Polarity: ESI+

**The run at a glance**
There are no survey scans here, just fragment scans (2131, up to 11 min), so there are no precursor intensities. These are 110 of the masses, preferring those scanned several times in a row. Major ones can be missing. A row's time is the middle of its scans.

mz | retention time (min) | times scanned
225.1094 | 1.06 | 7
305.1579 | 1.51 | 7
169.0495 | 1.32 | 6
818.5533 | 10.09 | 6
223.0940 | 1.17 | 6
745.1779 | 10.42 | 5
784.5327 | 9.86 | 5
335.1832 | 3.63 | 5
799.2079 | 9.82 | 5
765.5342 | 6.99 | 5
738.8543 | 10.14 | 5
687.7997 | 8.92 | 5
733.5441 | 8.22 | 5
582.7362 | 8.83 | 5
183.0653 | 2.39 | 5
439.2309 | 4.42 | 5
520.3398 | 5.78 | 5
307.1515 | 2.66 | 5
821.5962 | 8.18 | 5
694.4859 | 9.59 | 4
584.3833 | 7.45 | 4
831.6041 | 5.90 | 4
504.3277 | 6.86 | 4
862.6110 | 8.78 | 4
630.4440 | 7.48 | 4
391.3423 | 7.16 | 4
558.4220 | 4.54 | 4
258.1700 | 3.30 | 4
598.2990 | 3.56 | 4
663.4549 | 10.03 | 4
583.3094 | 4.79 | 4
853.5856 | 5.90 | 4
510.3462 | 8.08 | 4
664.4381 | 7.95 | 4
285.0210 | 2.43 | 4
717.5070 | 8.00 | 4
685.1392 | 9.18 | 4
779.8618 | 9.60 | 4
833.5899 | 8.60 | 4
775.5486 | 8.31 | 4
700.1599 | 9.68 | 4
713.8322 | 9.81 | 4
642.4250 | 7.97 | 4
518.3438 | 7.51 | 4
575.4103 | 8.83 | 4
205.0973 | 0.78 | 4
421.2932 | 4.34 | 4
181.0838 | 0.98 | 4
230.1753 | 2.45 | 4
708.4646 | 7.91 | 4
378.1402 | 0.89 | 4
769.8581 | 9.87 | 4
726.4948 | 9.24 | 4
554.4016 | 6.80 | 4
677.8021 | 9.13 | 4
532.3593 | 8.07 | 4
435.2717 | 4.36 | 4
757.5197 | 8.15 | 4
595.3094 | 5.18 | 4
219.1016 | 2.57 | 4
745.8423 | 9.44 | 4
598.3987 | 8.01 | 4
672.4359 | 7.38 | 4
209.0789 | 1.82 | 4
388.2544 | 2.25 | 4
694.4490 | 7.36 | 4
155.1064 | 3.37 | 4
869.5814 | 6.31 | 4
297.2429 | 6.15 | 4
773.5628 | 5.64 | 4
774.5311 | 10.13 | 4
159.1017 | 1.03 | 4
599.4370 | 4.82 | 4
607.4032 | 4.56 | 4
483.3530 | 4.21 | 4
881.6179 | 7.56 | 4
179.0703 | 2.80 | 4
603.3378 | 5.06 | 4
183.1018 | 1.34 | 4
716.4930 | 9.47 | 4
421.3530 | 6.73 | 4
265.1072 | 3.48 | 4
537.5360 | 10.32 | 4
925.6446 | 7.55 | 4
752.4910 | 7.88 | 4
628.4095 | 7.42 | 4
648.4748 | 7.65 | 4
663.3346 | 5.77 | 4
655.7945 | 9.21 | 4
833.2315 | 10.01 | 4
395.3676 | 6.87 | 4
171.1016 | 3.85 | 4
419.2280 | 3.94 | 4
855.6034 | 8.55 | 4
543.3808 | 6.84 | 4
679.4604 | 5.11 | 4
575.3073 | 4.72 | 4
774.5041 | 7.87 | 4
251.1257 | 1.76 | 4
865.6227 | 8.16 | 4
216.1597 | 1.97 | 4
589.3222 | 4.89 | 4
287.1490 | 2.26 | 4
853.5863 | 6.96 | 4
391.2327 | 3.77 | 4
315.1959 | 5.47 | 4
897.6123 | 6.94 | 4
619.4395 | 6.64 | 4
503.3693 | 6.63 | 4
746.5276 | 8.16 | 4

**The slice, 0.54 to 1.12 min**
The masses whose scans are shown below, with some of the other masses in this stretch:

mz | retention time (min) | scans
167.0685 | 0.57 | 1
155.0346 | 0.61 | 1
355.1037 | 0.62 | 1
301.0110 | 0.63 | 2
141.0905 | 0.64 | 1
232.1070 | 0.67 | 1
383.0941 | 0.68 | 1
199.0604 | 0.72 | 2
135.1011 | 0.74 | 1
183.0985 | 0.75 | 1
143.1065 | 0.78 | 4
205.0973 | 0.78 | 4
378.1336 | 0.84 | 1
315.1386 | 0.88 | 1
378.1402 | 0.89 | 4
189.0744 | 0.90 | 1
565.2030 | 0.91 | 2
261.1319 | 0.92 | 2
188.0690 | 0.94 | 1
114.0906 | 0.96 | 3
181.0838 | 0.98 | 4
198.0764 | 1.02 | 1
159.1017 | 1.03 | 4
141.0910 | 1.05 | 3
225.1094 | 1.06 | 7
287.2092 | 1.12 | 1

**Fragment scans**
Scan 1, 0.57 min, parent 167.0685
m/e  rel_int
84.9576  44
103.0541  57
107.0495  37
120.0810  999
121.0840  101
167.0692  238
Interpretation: Small ions: 103.0541 C8H7+.

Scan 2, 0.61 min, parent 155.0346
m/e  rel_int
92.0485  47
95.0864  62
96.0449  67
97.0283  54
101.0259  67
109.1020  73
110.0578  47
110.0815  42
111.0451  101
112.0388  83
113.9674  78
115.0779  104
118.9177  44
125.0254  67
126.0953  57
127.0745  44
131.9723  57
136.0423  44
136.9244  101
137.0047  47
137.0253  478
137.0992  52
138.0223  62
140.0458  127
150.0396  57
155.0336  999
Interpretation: The ion is C7H7O4+. A better scan would help confirm this.

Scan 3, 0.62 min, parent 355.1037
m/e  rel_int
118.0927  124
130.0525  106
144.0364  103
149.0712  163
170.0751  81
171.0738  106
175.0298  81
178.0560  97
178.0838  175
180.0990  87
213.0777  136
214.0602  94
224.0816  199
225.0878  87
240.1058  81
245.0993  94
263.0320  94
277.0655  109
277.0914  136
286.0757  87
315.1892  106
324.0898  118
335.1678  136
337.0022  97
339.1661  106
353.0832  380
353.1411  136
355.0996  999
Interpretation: Not annotated.

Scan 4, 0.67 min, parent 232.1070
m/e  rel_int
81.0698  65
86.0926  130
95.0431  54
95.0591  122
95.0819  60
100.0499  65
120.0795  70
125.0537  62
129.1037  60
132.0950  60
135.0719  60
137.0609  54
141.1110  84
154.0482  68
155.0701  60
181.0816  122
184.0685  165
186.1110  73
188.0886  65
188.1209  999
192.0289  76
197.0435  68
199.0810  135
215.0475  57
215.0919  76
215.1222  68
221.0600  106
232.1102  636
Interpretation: Small ions: 155.0701 C8H11O3+, 100.0499 C3H6N3O+, 81.0698 C6H9+.

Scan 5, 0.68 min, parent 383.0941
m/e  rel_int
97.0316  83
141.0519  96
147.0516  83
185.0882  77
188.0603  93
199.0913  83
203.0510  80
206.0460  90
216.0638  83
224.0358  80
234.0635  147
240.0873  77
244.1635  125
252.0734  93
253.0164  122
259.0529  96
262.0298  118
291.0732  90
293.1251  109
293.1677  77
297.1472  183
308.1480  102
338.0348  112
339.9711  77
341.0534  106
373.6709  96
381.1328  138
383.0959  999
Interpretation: Best ion formula, uncertain: C15H20NaO10+. A better scan would help confirm this.

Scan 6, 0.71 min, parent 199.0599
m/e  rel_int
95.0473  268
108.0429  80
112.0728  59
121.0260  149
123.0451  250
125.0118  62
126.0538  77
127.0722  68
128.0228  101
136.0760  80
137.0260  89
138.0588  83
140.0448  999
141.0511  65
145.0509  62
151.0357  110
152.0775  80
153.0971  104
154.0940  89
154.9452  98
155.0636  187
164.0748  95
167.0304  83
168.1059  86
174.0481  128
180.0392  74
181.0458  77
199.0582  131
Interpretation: Likely formula C9H10O5 ([M+H]+, ion C9H11O5+). Some main peaks are unassigned, so the spectrum may be mixed.

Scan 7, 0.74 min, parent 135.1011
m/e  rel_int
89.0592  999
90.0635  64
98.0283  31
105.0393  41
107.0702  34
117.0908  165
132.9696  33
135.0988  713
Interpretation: Neutral losses: H2O to 117.0908, C2H6O to 89.0592. Tentative formulas, best first: C6H15O3+, score 0.86. The first would be C6H14O3 as [M+H]+. If C6H15O3+: fragment formulas: 117.0908 C6H13O2+, 89.0592 C4H9O2+.

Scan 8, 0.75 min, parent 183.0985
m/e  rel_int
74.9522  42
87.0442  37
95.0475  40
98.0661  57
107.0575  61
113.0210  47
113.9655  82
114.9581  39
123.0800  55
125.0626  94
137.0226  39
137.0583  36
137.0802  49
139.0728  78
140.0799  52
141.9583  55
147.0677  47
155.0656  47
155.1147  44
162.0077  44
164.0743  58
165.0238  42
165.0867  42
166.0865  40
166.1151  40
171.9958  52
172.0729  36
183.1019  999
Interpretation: Likely inorganic or metal-containing ion. A better scan would help confirm this. Confidence 0.75.

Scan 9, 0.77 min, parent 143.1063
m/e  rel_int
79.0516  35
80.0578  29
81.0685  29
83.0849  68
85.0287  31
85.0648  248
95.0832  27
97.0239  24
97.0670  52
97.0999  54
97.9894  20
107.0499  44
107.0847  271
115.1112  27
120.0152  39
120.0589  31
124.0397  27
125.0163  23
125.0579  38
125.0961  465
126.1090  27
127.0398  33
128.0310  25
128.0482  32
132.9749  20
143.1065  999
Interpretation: Likely formula C8H14O2 ([M+H]+, ion C8H15O2+). A better scan would help confirm this. Confidence 0.74.
Assigned peaks:
- 83.0849 C6H11+ loss of C2H4O2
- 85.0287 C4H5O2+ loss of C4H10
- 85.0648 C5H9O+ loss of C3H6O
- 107.0847 C8H11+ loss of 2 H2O
- 115.1112 C7H15O+ loss of CO
- 125.0961 C8H13O+ loss of H2O
- 143.1065 C8H15O2+ precursor

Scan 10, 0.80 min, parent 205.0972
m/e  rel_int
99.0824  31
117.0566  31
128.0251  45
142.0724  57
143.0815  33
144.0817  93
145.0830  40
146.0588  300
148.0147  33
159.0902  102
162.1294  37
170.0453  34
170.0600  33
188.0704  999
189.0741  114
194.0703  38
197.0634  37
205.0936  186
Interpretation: [M+H]+ of C11H12N2O2, probably Tryptophan, NC(Cc1c[nH]c2ccccc12)C(=O)O. Confidence 0.72. Class: Indoles and derivatives. A better scan would help confirm this.
Assigned peaks:
- 188.0704 C11H10NO2+ loss of NH3
Candidates for C11H12N2O2 [M+H]+, with the chance of each:
- Tryptophan, NC(Cc1c[nH]c2ccccc12)C(=O)O 72%
- other 28%

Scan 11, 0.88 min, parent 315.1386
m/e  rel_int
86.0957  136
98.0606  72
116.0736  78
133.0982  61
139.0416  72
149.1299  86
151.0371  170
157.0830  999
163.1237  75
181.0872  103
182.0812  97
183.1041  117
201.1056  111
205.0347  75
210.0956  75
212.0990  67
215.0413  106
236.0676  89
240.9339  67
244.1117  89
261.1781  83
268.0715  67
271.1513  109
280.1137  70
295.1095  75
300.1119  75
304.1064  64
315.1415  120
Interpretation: Small ions: 98.0606 C5H8NO+, 86.0957 C5H12N+.

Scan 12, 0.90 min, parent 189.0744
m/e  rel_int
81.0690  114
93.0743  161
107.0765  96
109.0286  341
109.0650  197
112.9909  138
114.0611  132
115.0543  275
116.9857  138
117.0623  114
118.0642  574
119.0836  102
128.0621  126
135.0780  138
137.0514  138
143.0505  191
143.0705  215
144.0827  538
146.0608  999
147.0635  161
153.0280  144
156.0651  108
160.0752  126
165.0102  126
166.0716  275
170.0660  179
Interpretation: Small ions: 143.0705 C7H11O3+, 115.0543 C9H7+, 109.0650 C7H9O+.

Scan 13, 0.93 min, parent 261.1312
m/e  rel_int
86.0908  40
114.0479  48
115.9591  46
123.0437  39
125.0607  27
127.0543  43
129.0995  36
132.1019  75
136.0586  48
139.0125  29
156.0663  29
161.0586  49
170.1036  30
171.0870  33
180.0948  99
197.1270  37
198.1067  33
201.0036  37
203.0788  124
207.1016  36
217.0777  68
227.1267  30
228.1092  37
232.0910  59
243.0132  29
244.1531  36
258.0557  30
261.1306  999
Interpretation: The ion is C10H22NaO6+. Another ion of the same compound would help confirm this.

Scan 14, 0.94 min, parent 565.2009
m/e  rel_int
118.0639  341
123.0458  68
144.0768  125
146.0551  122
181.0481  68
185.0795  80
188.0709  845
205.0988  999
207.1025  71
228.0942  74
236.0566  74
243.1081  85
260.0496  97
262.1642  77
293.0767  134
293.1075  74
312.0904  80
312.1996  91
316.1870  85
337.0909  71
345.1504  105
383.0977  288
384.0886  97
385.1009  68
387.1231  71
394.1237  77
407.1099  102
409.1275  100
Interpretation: Small ions: 144.0768 C5H10N3O2+.

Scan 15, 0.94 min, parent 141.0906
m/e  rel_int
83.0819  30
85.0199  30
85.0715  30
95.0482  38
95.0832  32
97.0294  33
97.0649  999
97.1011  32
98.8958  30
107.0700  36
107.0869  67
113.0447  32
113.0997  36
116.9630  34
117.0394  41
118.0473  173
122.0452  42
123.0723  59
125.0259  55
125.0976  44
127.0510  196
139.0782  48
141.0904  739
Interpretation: The ion is C8H13O2+. A better scan would help confirm this. Confidence 0.97.
Assigned peaks:
- 97.0649 C6H9O+ loss of C2H4O
- 141.0904 C8H13O2+ precursor

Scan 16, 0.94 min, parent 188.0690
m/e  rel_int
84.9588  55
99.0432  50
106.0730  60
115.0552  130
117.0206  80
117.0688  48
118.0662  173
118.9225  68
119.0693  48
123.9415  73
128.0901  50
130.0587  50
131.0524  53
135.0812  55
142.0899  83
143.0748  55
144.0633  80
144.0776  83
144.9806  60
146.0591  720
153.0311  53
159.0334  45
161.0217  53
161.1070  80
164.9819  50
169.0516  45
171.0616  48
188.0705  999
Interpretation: Neutral losses: C2H2O to 146.0591.

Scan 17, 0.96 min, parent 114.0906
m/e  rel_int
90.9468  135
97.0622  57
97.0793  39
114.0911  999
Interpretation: Likely inorganic or metal-containing ion. A better scan would help confirm this. Confidence 0.78.

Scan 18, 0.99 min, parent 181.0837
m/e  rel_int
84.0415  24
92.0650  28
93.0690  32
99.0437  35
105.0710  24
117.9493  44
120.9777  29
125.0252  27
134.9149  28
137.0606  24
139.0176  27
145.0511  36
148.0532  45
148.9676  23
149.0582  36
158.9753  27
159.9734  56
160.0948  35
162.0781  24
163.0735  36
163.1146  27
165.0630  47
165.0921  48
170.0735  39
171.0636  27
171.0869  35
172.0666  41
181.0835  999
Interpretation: Best ion formula, uncertain: C8H14NaO3+. A better scan would help confirm this.

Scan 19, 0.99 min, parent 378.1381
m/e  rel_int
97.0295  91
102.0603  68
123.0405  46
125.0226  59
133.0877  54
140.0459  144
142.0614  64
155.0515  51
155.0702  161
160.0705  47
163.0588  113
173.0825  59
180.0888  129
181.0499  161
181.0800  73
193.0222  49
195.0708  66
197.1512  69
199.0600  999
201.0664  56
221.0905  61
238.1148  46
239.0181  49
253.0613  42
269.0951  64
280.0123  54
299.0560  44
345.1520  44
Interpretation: Best ion formula, uncertain: C15H24NO10+. Confidence 0.60.
Assigned peaks:
- 125.0226 C6H5O3+
- 140.0459 C7H8O3+•
- 155.0702 C8H11O3+
- 181.0499 C9H9O4+
- 199.0600 C9H11O5+

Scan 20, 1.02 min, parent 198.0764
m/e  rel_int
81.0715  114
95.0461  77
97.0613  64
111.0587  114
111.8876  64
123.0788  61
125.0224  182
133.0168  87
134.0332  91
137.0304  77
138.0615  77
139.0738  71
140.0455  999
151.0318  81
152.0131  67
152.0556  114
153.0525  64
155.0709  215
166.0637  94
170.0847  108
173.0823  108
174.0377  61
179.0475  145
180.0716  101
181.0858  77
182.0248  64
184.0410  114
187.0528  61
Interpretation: Best ion formula, uncertain: C9H12NO4+.

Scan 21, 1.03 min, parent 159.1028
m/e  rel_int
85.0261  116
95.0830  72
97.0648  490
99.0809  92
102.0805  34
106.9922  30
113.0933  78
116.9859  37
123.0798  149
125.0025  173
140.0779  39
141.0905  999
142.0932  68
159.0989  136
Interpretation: Small ions: 99.0809 C6H11O+, 97.0648 C6H9O+.

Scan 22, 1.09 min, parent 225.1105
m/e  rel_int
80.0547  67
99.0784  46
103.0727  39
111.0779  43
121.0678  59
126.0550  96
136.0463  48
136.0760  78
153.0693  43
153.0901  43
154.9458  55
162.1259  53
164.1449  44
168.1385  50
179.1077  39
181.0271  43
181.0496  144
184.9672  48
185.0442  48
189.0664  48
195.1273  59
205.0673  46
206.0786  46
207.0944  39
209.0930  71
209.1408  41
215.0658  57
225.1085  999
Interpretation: Best ion formula, uncertain: C10H18NaO4+. A better scan would help confirm this.

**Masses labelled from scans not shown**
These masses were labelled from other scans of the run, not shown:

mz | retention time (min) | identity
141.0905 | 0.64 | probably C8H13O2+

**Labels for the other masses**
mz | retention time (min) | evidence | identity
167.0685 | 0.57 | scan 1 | unknown
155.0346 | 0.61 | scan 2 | probably C7H7O4+
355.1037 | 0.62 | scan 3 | unknown
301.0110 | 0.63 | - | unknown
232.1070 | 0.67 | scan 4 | unknown
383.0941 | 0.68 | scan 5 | tentatively C15H20NaO10+
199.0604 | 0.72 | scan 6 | probably C9H10O5 [M+H]+ (the spectrum may be mixed)
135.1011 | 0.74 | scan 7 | unknown
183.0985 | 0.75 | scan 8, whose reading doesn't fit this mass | unknown
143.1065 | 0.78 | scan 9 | probably C8H14O2 [M+H]+
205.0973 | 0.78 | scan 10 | likely Tryptophan, C11H12N2O2 [M+H]+
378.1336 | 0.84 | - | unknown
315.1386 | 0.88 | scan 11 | unknown
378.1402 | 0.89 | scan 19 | tentatively C15H24NO10+
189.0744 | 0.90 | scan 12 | unknown
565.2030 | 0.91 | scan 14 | unknown
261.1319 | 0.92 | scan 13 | probably C10H22NaO6+
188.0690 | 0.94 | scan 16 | unknown
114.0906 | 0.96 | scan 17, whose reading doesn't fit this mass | unknown
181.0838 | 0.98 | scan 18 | tentatively C8H14NaO3+
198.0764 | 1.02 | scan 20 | tentatively C9H12NO4+
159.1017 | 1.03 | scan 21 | unknown
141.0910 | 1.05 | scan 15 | probably C8H13O2+
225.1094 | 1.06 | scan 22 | tentatively C10H18NaO4+
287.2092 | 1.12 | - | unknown